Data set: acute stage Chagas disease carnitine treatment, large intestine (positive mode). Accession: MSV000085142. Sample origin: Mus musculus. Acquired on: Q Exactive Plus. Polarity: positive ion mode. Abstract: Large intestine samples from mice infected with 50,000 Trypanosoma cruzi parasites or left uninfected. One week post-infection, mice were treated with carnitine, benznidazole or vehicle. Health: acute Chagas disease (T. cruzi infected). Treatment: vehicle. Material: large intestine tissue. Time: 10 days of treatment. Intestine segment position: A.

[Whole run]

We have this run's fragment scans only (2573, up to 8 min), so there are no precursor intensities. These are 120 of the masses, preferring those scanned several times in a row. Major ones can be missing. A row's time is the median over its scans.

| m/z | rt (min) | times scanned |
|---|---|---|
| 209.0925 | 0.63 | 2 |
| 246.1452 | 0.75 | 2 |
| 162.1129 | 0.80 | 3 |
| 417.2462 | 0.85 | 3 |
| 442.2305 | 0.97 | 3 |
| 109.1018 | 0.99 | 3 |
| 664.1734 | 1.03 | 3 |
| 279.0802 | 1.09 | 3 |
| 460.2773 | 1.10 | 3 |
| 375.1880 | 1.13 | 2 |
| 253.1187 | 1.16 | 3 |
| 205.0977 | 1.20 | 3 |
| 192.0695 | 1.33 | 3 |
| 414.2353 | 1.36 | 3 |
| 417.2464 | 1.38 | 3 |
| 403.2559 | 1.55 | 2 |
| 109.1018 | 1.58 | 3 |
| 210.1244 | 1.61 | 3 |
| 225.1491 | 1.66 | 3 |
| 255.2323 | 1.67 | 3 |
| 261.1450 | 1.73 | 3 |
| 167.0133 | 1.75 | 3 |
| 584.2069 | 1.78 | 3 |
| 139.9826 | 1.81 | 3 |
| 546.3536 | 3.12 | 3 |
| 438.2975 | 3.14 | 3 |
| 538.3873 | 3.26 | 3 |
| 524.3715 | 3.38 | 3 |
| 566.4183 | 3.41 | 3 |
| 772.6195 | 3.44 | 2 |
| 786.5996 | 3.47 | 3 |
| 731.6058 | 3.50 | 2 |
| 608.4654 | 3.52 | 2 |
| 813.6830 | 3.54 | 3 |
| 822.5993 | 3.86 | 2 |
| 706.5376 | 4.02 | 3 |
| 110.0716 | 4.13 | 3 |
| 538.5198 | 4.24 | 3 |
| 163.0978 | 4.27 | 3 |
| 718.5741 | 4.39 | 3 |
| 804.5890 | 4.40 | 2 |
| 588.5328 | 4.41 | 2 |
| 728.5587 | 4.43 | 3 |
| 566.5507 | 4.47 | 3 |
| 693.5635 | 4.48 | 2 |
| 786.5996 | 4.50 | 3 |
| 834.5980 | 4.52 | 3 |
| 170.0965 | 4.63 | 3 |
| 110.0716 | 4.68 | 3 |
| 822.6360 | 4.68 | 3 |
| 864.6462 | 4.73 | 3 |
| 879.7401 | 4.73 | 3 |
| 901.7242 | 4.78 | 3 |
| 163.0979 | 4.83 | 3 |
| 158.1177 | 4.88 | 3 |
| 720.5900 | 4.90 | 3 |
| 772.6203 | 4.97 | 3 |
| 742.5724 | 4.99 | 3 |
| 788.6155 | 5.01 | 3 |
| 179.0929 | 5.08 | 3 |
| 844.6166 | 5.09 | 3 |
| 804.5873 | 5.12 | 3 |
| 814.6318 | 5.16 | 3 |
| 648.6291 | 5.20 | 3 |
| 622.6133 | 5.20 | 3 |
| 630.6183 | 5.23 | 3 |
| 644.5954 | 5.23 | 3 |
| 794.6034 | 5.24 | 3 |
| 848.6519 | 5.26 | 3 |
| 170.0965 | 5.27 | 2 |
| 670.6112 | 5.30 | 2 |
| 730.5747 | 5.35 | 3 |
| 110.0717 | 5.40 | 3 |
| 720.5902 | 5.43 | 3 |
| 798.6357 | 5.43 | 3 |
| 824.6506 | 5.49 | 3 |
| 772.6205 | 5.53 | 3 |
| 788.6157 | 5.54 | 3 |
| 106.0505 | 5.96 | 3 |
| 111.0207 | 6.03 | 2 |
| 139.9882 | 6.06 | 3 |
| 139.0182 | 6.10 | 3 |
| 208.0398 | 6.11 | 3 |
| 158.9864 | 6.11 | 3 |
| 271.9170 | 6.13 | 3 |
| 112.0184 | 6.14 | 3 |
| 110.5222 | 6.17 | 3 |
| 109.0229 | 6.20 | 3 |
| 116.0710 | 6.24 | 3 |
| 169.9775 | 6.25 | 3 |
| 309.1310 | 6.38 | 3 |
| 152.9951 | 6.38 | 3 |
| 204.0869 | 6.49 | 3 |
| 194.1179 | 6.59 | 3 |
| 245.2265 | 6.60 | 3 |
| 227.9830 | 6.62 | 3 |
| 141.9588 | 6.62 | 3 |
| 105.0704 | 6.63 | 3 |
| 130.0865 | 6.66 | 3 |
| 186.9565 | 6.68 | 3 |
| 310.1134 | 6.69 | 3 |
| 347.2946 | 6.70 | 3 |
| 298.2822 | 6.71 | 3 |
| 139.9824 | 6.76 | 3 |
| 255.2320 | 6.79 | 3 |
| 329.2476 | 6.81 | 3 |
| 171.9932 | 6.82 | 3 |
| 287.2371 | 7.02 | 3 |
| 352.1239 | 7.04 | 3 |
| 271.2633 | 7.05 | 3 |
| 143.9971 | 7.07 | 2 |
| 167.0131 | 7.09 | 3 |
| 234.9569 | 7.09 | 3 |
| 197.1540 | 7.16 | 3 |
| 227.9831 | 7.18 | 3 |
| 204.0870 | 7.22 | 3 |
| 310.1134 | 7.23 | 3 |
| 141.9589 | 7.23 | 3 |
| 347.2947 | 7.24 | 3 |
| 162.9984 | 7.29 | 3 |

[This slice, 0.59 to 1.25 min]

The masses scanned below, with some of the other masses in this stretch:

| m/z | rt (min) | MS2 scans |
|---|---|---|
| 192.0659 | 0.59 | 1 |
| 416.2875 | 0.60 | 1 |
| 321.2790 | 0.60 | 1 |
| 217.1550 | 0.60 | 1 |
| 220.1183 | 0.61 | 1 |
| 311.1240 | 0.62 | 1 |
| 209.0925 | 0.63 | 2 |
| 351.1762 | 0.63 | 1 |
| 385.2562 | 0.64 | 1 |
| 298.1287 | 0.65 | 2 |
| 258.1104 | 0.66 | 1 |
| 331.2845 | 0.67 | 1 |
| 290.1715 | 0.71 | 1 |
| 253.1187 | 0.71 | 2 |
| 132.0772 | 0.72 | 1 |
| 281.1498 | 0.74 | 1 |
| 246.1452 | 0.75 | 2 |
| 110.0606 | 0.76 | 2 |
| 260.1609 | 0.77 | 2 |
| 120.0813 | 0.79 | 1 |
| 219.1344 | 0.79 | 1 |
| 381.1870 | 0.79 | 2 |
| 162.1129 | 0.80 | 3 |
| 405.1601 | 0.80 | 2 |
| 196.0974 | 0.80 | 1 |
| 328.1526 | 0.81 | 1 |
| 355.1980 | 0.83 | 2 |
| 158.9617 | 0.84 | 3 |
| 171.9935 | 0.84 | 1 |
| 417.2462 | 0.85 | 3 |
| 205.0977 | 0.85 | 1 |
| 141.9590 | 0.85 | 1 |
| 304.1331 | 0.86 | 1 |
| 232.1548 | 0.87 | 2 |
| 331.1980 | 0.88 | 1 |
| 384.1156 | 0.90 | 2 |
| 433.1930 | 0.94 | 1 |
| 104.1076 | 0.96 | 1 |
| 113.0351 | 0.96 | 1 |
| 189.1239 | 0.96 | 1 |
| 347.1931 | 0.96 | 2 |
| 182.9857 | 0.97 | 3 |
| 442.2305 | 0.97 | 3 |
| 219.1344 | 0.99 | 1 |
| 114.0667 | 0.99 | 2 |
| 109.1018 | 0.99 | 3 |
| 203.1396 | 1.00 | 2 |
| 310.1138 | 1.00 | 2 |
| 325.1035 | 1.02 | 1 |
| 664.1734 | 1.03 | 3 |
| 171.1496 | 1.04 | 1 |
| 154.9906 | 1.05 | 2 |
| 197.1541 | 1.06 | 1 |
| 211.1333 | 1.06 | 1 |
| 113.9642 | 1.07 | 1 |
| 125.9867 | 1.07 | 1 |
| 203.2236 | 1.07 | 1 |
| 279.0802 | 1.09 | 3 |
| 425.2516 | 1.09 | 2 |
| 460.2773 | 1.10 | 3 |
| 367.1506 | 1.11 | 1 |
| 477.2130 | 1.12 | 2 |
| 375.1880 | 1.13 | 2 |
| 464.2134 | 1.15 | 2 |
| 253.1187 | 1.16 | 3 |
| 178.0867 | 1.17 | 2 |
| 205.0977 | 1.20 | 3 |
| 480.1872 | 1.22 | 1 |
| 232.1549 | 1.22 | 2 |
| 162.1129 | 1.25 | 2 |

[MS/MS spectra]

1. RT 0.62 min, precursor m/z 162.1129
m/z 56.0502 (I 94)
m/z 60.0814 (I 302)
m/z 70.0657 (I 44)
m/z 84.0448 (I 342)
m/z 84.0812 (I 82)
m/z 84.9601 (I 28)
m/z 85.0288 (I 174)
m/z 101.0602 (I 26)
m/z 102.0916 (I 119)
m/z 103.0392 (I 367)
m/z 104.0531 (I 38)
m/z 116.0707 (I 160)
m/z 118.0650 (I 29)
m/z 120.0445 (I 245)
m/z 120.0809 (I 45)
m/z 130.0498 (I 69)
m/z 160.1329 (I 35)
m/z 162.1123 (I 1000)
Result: Ion formula C7H16NO3+; adduct and structure open. (p = 1.00).
Fragment ions: 56.0502 = C3H6N+ (C4H10O3 lost); 60.0814 = C3H10N+ (C4H6O3 lost); 70.0657 = C4H8N+ (C3H8O3 lost); 84.0448 = C4H6NO+; 84.0812 = C5H10N+ (C2H6O3 lost); 85.0288 = C4H5O2+; 101.0602 = C5H9O2+ (C2H7NO lost); 102.0916 = C5H12NO+ (C2H4O2 lost); 103.0392 = C4H7O3+ (C3H9N lost); 116.0707 = C5H10NO2+ (C2H6O lost); 162.1123 = precursor

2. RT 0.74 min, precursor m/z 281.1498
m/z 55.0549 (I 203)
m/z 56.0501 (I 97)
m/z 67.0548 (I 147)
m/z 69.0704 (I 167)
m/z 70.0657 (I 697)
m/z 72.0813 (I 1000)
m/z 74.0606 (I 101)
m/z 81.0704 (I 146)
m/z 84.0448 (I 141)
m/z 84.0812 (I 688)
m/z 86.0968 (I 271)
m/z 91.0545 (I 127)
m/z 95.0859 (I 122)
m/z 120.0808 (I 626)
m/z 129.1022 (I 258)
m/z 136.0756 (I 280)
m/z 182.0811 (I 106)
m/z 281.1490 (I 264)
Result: [M+H]+ of C14H20N2O4; a weak lead is Val-Tyr, CC(C)C(N)C(=O)NC(Cc1ccc(O)cc1)C(=O)O or something close to it. (p = 0.53).
Fragment ions: 55.0549 = C4H7+; 56.0501 = C3H6N+; 67.0548 = C5H7+; 69.0704 = C5H9+; 70.0657 = C4H8N+; 72.0813 = C4H10N+; 74.0606 = C3H8NO+; 81.0704 = C6H9+; 84.0448 = C4H6NO+ (C10H15NO3 lost); 84.0812 = C5H10N+ (C9H11NO4 lost); 86.0968 = C5H12N+ (C9H9NO4 lost); 91.0545 = C7H7+ (C7H14N2O4 lost); 95.0859 = C7H11+ (C7H10N2O4 lost); 120.0808 = C8H10N+ (C6H11NO4 lost); 129.1022 = C6H13N2O+ (C8H8O3 lost); 136.0756 = C8H10NO+ (C6H11NO3 lost); 182.0811 = C9H12NO3+ (C5H9NO lost); 281.1490 = precursor

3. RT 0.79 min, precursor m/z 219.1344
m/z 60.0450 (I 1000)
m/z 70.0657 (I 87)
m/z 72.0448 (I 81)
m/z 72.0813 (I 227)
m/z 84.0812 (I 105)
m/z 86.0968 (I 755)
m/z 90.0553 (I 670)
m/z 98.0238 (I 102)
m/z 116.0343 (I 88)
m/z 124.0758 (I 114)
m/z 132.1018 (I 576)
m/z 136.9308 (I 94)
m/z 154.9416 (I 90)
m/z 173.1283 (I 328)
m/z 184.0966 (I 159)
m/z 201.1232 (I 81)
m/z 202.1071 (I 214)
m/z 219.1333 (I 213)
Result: Formula C9H18N2O4, ion [M+H]+. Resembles Serylleucine (CC(C)CC(NC(=O)C(N)CO)C(=O)O) but not peak for peak; possibly an isomer. Alternative with the same formula: Ser-Ile (CCC(C)C(NC(=O)C(N)CO)C(=O)O).
Fragment ions: 60.0450 = C2H6NO+ (C7H13NO3 lost); 70.0657 = C4H8N+ (C5H11NO4 lost); 72.0813 = C4H10N+ (C5H9NO4 lost); 86.0968 = C5H12N+ (C4H7NO4 lost); 90.0553 = C3H8NO2+ (C6H11NO2 lost); 132.1018 = C6H14NO2+ (C3H5NO2 lost); 173.1283 = C8H17N2O2+ (CH2O2 lost); 184.0966 = C9H14NO3+ (H2O + NH3 lost); 201.1232 = C9H17N2O3+ (H2O lost); 202.1071 = C9H16NO4+ (NH3 lost); 219.1333 = precursor

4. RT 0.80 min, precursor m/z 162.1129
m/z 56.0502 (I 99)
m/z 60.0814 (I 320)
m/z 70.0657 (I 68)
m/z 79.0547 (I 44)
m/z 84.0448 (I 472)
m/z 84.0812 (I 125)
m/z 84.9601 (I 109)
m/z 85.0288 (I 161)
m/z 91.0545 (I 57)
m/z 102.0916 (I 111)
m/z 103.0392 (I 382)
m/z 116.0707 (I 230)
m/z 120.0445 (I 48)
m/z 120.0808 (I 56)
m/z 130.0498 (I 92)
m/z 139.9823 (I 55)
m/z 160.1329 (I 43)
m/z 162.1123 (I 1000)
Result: Ion formula C7H16NO3+; adduct and structure open. (p = 1.00).
Fragment ions: 56.0502 = C3H6N+ (C4H10O3 lost); 60.0814 = C3H10N+ (C4H6O3 lost); 70.0657 = C4H8N+ (C3H8O3 lost); 79.0547 = C6H7+; 84.0448 = C4H6NO+; 84.0812 = C5H10N+ (C2H6O3 lost); 85.0288 = C4H5O2+; 91.0545 = C7H7+; 102.0916 = C5H12NO+ (C2H4O2 lost); 103.0392 = C4H7O3+ (C3H9N lost); 116.0707 = C5H10NO2+ (C2H6O lost); 162.1123 = precursor

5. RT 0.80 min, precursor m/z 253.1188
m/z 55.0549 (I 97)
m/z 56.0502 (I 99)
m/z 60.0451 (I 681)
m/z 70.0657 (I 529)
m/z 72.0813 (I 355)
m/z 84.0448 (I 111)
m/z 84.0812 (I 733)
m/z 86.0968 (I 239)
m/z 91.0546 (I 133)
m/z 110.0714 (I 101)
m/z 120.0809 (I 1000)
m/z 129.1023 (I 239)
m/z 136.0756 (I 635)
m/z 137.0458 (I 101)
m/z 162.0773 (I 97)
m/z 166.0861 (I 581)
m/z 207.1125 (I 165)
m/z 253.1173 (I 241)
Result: Tentative: Ser-phe (C12H16N2O4, [M+H]+), NC(CO)C(=O)NC(Cc1ccccc1)C(=O)O, or a close isomer.
Fragment ions: 56.0502 = C3H6N+ (C9H11NO4 lost); 60.0451 = C2H6NO+ (C10H11NO3 lost); 70.0657 = C4H8N+ (C8H9NO4 lost); 72.0813 = C4H10N+ (C8H7NO4 lost); 84.0448 = C4H6NO+ (C8H11NO3 lost); 84.0812 = C5H10N+ (C7H7NO4 lost); 86.0968 = C5H12N+ (C7H5NO4 lost); 120.0809 = C8H10N+ (C4H7NO4 lost); 129.1023 = C6H13N2O+ (C6H4O3 lost); 136.0756 = C8H10NO+ (C4H7NO3 lost); 166.0861 = C9H12NO2+ (C3H5NO2 lost); 207.1125 = C11H15N2O2+ (CH2O2 lost); 253.1173 = precursor

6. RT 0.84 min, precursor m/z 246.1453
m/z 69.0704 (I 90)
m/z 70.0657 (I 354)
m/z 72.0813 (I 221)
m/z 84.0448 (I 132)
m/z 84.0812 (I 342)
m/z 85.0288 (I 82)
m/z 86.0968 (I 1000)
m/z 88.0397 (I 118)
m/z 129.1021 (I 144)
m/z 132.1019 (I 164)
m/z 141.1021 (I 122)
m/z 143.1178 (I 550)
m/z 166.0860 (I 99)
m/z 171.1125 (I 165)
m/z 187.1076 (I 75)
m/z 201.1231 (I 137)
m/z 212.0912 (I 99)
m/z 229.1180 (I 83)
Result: Likely formula C10H19N3O4 ([M+H]+, ion C10H20N3O4+). (p = 0.91).
Fragment ions: 69.0704 = C5H9+ (C5H11N3O4 lost); 70.0657 = C4H8N+ (C6H12N2O4 lost); 72.0813 = C4H10N+ (C6H10N2O4 lost); 84.0448 = C4H6NO+ (C6H14N2O3 lost); 84.0812 = C5H10N+ (C5H10N2O4 lost); 85.0288 = C4H5O2+ (C6H15N3O2 lost); 86.0968 = C5H12N+ (C5H8N2O4 lost); 88.0397 = C3H6NO2+ (C7H14N2O2 lost); 129.1021 = C6H13N2O+ (C4H7NO3 lost); 132.1019 = C6H14NO2+ (C4H6N2O2 lost); 141.1021 = C7H13N2O+ (C3H7NO3 lost); 143.1178 = C7H15N2O+ (C3H5NO3 lost); 166.0860 = C9H12NO2+; 171.1125 = C8H15N2O2+ (C2H5NO2 lost); 187.1076 = C8H15N2O3+ (C2H5NO lost); 201.1231 = C9H17N2O3+ (CH3NO lost); 229.1180 = C10H17N2O4+ (NH3 lost)

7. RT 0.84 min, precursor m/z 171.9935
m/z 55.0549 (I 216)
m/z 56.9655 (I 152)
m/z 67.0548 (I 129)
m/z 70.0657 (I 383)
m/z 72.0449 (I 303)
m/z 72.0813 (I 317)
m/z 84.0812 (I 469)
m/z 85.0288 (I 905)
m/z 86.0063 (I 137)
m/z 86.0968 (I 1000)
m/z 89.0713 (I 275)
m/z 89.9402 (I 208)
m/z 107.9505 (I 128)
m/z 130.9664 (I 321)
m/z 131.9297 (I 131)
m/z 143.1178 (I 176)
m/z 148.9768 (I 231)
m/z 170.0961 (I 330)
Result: Reads as inorganic or metal-containing ion. A better scan would help confirm this. (p = 0.78)

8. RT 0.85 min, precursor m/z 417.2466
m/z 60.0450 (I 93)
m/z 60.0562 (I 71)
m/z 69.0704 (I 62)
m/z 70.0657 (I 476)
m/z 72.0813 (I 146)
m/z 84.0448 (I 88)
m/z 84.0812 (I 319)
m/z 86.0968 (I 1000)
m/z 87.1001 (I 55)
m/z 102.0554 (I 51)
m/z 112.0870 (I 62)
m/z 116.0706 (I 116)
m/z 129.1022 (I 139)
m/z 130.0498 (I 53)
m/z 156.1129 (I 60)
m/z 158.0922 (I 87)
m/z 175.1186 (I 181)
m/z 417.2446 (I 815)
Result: Likely formula C17H32N6O6 ([M+H]+, ion C17H33N6O6+). (p = 0.97).
Fragment ions: 60.0450 = C2H6NO+; 69.0704 = C5H9+; 70.0657 = C4H8N+; 72.0813 = C4H10N+; 84.0448 = C4H6NO+; 84.0812 = C5H10N+; 86.0968 = C5H12N+; 102.0554 = C4H8NO2+; 112.0870 = C5H10N3+; 116.0706 = C5H10NO2+; 129.1022 = C6H13N2O+; 130.0498 = C5H8NO3+; 156.1129 = C7H14N3O+; 158.0922 = C6H12N3O2+; 175.1186 = C6H15N4O2+; 417.2446 = precursor

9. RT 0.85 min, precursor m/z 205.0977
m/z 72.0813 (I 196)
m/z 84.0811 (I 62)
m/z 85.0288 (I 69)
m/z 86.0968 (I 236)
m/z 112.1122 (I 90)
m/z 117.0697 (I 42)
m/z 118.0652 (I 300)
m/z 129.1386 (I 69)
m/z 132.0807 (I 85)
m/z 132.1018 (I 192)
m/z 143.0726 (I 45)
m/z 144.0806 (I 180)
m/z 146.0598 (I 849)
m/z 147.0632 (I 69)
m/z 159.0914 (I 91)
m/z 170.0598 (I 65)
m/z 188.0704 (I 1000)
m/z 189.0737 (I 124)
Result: Formula C11H12N2O2, ion [M+H]+. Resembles Tryptophan (NC(Cc1c[nH]c2ccccc12)C(=O)O) but not peak for peak; possibly an isomer. Ambiguous: O=C(O)CNCc1c[nH]c2ccccc12 fits too.
Fragment ions: 117.0697 = C9H9+ (C2H4N2O2 lost); 118.0652 = C8H8N+ (C3H5NO2 lost); 132.0807 = C9H10N+ (C2H3NO2 lost); 144.0806 = C10H10N+ (CH3NO2 lost); 146.0598 = C9H8NO+ (C2H5NO lost); 159.0914 = C10H11N2+ (CH2O2 lost); 170.0598 = C11H8NO+ (H2O + NH3 lost); 188.0704 = C11H10NO2+ (NH3 lost)

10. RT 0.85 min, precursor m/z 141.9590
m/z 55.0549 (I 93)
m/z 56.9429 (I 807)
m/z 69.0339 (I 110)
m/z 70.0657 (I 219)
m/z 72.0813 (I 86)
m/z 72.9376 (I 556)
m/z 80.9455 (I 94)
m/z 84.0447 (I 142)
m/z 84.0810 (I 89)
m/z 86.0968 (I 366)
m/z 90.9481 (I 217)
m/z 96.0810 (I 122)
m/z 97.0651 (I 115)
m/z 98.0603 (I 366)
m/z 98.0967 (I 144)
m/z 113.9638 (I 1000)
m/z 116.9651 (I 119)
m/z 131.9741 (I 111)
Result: Likely iron adduct ion: FeC3H4NO2+. (p = 0.97)

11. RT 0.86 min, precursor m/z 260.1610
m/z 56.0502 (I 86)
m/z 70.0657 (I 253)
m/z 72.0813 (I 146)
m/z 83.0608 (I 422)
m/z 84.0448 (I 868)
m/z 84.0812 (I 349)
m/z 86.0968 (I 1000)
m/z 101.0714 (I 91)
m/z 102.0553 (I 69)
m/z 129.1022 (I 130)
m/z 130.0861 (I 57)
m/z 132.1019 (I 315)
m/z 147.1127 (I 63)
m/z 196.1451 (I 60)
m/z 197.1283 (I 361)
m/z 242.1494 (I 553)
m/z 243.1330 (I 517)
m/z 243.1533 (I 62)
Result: Likely formula C11H21N3O4 ([M+H]+, ion C11H22N3O4+). (p = 0.96).
Fragment ions: 56.0502 = C3H6N+; 70.0657 = C4H8N+ (C7H14N2O4 lost); 72.0813 = C4H10N+ (C7H12N2O4 lost); 83.0608 = C4H7N2+ (C7H15NO4 lost); 84.0448 = C4H6NO+ (C7H16N2O3 lost); 84.0812 = C5H10N+ (C6H12N2O4 lost); 86.0968 = C5H12N+ (C6H10N2O4 lost); 101.0714 = C4H9N2O+ (C7H13NO3 lost); 102.0553 = C4H8NO2+ (C7H14N2O2 lost); 129.1022 = C6H13N2O+ (C5H9NO3 lost); 130.0861 = C6H12NO2+ (C5H10N2O2 lost); 132.1019 = C6H14NO2+ (C5H8N2O2 lost); 147.1127 = C6H15N2O2+ (C5H7NO2 lost); 196.1451 = C10H18N3O+ (CH2O2 + H2O lost); 197.1283 = C10H17N2O2+ (CH5NO2 lost); 242.1494 = C11H20N3O3+ (H2O lost)
Structure candidates for C11H21N3O4 [M+H]+, most likely first: Gln-Ile, CCC(C)C(NC(=O)C(N)CCC(N)=O)C(=O)O 0.10; Gln-Leu, CC(C)CC(NC(=O)C(N)CCC(N)=O)C(=O)O 0.06; other 0.84

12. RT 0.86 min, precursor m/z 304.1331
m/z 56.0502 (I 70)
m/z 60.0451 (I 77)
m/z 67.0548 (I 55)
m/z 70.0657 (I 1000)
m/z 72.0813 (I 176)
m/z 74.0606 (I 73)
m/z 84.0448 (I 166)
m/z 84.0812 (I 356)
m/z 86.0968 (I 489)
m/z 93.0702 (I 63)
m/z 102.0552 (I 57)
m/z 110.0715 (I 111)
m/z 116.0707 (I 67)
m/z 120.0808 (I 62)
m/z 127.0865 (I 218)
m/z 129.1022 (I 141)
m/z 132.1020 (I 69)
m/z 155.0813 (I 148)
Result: Ranked ion formulas (unconfirmed): C20H18NO2+, score 0.60; C12H22N3O4S+, score 0.27. The first would be C20H17NO2 as [M+H]+. Under C20H18NO2+: peaks explained: 120.0808 C8H10N+, 116.0707 C5H10NO2+, 102.0552 C4H8NO2+, 93.0702 C7H9+, 84.0812 C5H10N+, 84.0448 C4H6NO+, 74.0606 C3H8NO+, 72.0813 C4H10N+, 70.0657 C4H8N+, 67.0548 C5H7+, 60.0451 C2H6NO+, 56.0502 C3H6N+.

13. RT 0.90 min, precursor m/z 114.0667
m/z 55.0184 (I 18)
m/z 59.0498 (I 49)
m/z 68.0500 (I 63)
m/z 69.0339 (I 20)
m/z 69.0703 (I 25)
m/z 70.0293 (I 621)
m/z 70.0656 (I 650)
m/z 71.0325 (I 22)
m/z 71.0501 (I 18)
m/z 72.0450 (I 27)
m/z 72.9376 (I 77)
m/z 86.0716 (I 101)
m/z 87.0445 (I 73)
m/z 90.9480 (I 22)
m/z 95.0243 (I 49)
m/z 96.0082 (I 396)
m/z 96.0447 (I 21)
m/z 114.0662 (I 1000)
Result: Best ion formula, uncertain: C4H8N3O+.

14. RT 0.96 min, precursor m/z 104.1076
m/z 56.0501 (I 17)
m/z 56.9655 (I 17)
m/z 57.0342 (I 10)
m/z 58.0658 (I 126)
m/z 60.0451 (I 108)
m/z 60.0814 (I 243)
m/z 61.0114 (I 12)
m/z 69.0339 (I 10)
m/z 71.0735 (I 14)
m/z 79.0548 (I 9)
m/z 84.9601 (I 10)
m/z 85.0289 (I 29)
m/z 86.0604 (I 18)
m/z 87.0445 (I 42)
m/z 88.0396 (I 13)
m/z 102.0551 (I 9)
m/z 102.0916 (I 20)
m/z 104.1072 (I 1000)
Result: Best ion formula, uncertain: C5H14NO+. (p = 0.83).
Fragment ions: 56.0501 = C3H6N+; 57.0342 = C3H5O+; 58.0658 = C3H8N+ (C2H6O lost); 60.0451 = C2H6NO+ (C3H8 lost); 60.0814 = C3H10N+ (C2H4O lost); 104.1072 = precursor

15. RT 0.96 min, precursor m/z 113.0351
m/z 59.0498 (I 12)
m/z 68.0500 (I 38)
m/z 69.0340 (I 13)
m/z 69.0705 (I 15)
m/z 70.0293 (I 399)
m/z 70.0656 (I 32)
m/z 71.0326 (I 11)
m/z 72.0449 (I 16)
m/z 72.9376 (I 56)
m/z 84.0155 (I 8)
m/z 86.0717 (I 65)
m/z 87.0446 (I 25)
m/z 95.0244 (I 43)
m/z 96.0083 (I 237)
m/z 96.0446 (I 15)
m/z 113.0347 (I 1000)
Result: [M+H]+ of C4H4N2O2, probably Uracil, O=c1cc[nH]c(=O)[nH]1. (p = 0.75).
Fragment ions: 70.0293 = C3H4NO+ (HNCO lost); 95.0244 = C4H3N2O+ (H2O lost); 96.0083 = C4H2NO2+ (NH3 lost); 113.0347 = precursor
Structure candidates for C4H4N2O2 [M+H]+, most likely first: Uracil, O=c1cc[nH]c(=O)[nH]1 0.75; other 0.25

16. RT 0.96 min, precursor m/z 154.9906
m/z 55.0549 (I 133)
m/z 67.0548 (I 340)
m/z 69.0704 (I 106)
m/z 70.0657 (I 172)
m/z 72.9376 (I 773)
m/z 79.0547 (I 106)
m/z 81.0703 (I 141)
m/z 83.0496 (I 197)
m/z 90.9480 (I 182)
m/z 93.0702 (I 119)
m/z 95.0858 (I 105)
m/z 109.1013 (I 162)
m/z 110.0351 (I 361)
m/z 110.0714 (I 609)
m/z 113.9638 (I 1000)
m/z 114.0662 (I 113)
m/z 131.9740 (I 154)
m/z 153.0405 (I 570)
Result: Likely iron adduct ion: FeC4H7N2O+. (p = 0.94)

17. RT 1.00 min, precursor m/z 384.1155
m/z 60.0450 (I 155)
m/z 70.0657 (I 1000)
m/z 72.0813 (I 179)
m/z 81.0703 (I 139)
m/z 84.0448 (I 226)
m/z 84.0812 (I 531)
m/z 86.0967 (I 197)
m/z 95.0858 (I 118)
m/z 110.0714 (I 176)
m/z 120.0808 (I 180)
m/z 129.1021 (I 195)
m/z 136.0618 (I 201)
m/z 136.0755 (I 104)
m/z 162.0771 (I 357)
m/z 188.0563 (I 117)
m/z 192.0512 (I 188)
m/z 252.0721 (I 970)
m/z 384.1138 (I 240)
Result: [M+H]+ of C14H17N5O8, probably S-N6-succinyladenosine, O=C(O)CC(Nc1ncnc2c1ncn2C1OC(CO)C(O)C1O)C(=O)O. (p = 0.86).
Fragment ions: 60.0450 = C2H6NO+; 70.0657 = C4H8N+; 72.0813 = C4H10N+; 81.0703 = C6H9+; 84.0448 = C4H6NO+; 84.0812 = C5H10N+; 86.0967 = C5H12N+; 95.0858 = C7H11+; 110.0714 = C5H8N3+; 120.0808 = C8H10N+; 129.1021 = C6H13N2O+; 136.0618 = C5H6N5+ protonated adenine; 136.0755 = C8H10NO+; 384.1138 = precursor
Structure candidates for C14H17N5O8 [M+H]+, most likely first: S-N6-succinyladenosine, O=C(O)CC(Nc1ncnc2c1ncn2C1OC(CO)C(O)C1O)C(=O)O 0.86; other 0.14

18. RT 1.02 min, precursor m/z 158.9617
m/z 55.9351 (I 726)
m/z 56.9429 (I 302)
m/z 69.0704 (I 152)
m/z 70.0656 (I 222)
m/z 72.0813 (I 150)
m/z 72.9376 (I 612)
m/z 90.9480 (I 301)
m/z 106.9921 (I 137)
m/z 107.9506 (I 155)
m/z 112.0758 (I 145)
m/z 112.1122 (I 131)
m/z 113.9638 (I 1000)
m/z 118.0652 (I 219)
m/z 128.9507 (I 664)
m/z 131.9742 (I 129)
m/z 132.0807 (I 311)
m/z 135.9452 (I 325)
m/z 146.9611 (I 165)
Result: Reads as salt cluster ion. (p = 0.80)

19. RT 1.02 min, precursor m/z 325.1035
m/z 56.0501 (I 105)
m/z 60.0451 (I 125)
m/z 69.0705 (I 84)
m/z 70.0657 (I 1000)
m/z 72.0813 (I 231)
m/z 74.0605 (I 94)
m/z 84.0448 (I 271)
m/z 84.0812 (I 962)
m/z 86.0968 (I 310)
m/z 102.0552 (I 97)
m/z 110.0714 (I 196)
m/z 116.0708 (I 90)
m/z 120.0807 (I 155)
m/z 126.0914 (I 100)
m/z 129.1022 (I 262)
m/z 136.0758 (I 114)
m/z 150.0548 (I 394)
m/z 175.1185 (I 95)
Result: Ranked ion formulas (unconfirmed): C14H17N2O7+, score 0.62. The first would be C14H16N2O7 as [M+H]+. Under C14H17N2O7+: assigned product ions: 150.0548 C8H8NO2+, 136.0758 C8H10NO+, 129.1022 C6H13N2O+, 126.0914 C7H12NO+, 120.0807 C8H10N+, 116.0708 C5H10NO2+, 102.0552 C4H8NO2+, 86.0968 C5H12N+, 84.0812 C5H10N+, 84.0448 C4H6NO+, 74.0605 C3H8NO+, 72.0813 C4H10N+, 70.0657 C4H8N+, 69.0705 C5H9+, 60.0451 C2H6NO+, 56.0501 C3H6N+.

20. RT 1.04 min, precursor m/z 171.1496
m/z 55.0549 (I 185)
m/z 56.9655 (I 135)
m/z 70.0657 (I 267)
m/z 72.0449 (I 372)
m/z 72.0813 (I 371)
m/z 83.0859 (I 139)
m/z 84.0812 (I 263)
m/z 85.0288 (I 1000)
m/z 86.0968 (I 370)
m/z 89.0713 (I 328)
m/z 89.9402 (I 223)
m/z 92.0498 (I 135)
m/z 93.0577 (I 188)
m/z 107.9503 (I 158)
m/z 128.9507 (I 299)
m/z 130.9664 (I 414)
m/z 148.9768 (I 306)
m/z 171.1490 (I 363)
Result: Best ion formula, uncertain: C9H19N2O+. A better scan would help confirm this.

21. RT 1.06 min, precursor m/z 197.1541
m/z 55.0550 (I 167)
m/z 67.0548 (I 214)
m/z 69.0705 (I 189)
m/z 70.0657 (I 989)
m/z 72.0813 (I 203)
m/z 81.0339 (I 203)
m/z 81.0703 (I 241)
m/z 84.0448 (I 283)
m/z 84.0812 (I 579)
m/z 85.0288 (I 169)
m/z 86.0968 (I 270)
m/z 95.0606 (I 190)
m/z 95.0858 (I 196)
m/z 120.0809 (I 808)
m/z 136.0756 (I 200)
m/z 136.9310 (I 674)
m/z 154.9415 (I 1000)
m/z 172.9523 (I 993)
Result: Fragments with one fitting formula: 95.0858 C7H11+, 85.0288 C4H5O2+, 81.0703 C6H9+, 81.0339 C5H5O+, 69.0705 C5H9+, 67.0548 C5H7+, 55.0550 C4H7+.

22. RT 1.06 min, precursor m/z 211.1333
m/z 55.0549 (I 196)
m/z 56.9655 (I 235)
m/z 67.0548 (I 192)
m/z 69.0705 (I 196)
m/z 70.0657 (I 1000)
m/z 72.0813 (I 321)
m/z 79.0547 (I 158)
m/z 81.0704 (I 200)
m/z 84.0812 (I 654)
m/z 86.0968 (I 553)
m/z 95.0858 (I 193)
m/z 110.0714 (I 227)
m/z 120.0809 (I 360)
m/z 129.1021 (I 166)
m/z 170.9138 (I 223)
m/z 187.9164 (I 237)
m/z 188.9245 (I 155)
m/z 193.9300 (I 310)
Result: Fragments with one fitting formula: 95.0858 C7H11+, 86.0968 C5H12N+, 81.0704 C6H9+, 79.0547 C6H7+, 72.0813 C4H10N+, 69.0705 C5H9+, 67.0548 C5H7+, 55.0549 C4H7+.

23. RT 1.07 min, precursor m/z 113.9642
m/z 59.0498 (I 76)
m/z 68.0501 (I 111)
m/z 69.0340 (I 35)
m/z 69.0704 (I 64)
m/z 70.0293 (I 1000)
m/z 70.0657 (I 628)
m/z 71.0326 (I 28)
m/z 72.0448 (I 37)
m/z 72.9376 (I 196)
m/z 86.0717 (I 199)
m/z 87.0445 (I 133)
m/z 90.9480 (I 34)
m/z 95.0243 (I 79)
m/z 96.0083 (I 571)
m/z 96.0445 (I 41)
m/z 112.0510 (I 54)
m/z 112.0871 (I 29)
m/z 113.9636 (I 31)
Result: No confident match or formula.

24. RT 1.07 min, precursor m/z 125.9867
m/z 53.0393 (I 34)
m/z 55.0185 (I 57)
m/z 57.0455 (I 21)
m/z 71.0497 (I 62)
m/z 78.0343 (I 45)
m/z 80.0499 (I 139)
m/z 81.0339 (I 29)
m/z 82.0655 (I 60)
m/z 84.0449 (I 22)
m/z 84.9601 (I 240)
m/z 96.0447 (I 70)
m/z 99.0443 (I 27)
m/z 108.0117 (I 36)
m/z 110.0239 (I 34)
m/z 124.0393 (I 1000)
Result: No annotation.

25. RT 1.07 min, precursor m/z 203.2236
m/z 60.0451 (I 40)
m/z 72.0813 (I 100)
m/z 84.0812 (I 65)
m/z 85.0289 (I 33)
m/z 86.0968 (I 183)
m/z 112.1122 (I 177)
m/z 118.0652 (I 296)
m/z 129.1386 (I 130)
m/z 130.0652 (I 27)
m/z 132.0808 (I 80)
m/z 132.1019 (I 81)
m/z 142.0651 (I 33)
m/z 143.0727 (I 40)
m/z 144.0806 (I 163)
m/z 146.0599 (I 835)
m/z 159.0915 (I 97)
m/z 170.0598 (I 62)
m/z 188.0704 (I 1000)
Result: Ion formula C10H27N4+; adduct and structure open. Some main peaks are unassigned, so the spectrum may be mixed.

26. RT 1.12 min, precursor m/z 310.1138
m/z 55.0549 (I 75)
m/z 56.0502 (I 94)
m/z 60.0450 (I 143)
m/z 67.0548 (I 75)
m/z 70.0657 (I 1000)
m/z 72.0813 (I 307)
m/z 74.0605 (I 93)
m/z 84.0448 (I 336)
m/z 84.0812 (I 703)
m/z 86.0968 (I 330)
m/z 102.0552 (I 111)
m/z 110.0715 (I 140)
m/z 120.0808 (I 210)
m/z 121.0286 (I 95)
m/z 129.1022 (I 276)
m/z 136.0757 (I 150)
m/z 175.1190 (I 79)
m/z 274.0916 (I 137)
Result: Tentatively N-acetylneuraminate, CC(=O)NC1C(O)CC(O)(C(=O)O)OC1C(O)C(O)CO (C11H19NO9, [M+H]+). (p = 0.66).
Fragment ions: 55.0549 = C4H7+; 56.0502 = C3H6N+; 60.0450 = C2H6NO+; 67.0548 = C5H7+; 70.0657 = C4H8N+; 72.0813 = C4H10N+; 74.0605 = C3H8NO+; 84.0448 = C4H6NO+; 84.0812 = C5H10N+; 86.0968 = C5H12N+; 102.0552 = C4H8NO2+; 120.0808 = C8H10N+; 121.0286 = C7H5O2+; 136.0757 = C8H10NO+; 274.0916 = C11H16NO7+ (2 H2O lost)
Structure candidates for C11H19NO9 [M+H]+, most likely first: N-acetylneuraminate, CC(=O)NC1C(O)CC(O)(C(=O)O)OC1C(O)C(O)CO 0.66; Aceneuramic acid, CC(=O)NC(C(O)CC(=O)C(=O)O)C(O)C(O)C(O)CO 0.09; other 0.25

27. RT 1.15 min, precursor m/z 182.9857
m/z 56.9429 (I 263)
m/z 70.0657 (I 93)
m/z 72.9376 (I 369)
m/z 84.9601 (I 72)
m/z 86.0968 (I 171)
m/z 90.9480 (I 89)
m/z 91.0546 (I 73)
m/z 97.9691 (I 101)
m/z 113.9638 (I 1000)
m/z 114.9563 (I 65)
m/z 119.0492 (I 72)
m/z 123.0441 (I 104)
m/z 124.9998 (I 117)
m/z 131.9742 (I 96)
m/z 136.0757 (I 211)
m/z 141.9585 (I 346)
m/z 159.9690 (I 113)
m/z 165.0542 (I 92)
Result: Reads as inorganic or metal-containing ion. (p = 0.80)

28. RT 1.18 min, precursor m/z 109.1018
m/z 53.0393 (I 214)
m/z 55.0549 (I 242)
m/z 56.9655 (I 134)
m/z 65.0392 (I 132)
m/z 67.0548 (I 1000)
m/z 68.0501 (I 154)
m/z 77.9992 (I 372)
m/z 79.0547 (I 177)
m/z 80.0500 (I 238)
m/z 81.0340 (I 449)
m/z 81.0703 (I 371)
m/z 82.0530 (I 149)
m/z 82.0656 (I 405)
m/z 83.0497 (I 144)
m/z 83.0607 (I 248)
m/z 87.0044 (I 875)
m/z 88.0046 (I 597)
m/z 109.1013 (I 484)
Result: Ion formula C8H13+; adduct and structure open. A better scan would help confirm this. Some main peaks are unassigned, so the spectrum may be mixed.

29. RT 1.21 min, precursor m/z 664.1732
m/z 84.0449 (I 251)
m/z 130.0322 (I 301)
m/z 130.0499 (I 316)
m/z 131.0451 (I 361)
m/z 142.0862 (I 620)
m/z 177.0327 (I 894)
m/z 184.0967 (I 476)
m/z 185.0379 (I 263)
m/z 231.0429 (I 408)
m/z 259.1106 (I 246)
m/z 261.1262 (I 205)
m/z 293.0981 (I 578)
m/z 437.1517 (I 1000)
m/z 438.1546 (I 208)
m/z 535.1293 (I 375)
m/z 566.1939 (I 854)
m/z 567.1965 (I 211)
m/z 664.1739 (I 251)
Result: Neutral losses: C5H7NO3 to 535.1293. Fragments with one fitting formula: 130.0499 C5H8NO3+, 84.0449 C4H6NO+.

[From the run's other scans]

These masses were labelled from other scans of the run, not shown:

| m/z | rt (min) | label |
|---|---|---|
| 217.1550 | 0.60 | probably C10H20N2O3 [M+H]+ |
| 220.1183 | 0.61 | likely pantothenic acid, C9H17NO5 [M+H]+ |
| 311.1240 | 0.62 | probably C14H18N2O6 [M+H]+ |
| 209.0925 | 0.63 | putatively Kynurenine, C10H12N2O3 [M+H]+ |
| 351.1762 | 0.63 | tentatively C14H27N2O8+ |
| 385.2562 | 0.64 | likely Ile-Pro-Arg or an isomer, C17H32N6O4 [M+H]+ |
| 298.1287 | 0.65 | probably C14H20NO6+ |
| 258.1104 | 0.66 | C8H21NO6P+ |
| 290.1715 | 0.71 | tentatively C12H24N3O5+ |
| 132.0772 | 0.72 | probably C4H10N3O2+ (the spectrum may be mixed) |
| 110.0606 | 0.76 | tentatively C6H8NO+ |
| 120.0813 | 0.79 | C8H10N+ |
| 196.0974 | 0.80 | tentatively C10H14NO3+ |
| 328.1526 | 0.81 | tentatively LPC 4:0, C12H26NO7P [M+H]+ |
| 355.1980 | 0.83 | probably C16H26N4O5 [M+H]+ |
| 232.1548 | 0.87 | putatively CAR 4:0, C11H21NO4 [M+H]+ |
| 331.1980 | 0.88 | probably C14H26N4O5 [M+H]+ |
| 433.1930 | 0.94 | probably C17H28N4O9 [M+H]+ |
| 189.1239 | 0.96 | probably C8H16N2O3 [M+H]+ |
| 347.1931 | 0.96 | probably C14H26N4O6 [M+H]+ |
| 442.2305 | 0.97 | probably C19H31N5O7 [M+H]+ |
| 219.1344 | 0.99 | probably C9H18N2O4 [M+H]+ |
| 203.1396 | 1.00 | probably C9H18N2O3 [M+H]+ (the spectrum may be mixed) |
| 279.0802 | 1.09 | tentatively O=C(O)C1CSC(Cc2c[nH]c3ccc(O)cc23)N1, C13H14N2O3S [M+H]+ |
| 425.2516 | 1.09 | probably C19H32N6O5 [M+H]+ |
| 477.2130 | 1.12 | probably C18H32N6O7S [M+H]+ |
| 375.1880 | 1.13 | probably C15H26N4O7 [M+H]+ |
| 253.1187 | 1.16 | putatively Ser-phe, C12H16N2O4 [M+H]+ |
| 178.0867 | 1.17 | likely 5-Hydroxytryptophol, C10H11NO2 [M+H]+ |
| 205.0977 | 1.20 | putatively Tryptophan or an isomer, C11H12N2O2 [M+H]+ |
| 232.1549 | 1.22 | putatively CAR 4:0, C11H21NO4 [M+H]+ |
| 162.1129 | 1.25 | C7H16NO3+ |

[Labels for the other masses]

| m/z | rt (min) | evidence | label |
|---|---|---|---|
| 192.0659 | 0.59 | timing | probably [M+H-NH3]+ of the molecule that gives 209.0925 (putatively Kynurenine) |
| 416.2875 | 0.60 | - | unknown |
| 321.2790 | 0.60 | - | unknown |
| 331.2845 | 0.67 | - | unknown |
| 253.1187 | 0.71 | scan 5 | tentatively Ser-phe or an isomer, C12H16N2O4 [M+H]+ |
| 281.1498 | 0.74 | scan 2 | tentatively Val-Tyr or an isomer, C14H20N2O4 [M+H]+ |
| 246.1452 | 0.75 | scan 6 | probably C10H19N3O4 [M+H]+ |
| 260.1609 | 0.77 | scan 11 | probably C11H21N3O4 [M+H]+ |
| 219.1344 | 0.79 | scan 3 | tentatively Serylleucine or an isomer, C9H18N2O4 [M+H]+ |
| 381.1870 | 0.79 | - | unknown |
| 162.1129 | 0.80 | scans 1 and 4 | C7H16NO3+ |
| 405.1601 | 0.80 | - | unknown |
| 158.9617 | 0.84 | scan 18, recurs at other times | probably a salt cluster ion (perhaps background, or a peak's tail) |
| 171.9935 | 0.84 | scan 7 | probably an inorganic or metal-containing ion |
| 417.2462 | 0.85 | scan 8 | probably C17H32N6O6 [M+H]+ |
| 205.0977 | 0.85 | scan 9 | tentatively Tryptophan or an isomer, C11H12N2O2 [M+H]+ |
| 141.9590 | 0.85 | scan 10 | probably an iron adduct ion |
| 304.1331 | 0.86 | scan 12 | unknown |
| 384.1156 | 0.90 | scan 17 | likely S-N6-succinyladenosine, C14H17N5O8 [M+H]+ |
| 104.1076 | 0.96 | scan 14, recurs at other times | tentatively C5H14NO+ (perhaps background, or a peak's tail) |
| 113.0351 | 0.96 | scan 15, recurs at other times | likely Uracil, C4H4N2O2 [M+H]+ (perhaps background, or a peak's tail) |
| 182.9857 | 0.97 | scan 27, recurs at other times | probably an inorganic or metal-containing ion (perhaps background, or a peak's tail) |
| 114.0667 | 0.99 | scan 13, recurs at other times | tentatively C4H8N3O+ (perhaps background, or a peak's tail) |
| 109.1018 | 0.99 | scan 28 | probably C8H13+ (the spectrum may be mixed) |
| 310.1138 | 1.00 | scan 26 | tentatively N-acetylneuraminate, C11H19NO9 [M+H]+ |
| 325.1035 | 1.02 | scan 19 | unknown |
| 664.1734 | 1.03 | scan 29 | unknown |
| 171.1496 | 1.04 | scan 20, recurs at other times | tentatively C9H19N2O+ (perhaps background, or a peak's tail) |
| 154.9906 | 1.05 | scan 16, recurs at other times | probably an iron adduct ion (perhaps background, or a peak's tail) |
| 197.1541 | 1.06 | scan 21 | unknown |
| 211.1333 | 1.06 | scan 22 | unknown |
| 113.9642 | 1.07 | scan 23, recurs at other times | unknown (perhaps background, or a peak's tail) |
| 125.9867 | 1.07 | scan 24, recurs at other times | unknown (perhaps background, or a peak's tail) |
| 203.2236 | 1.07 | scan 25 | probably C10H27N4+ (the spectrum may be mixed) |
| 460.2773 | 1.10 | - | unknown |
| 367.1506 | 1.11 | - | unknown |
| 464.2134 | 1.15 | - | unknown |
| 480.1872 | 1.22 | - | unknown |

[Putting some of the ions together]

- At 0.63 min, 2 masses probably come from one molecule, putatively Kynurenine (C10H12N2O3): 209.0925 [M+H]+ and 192.0659 [M+H-NH3]+.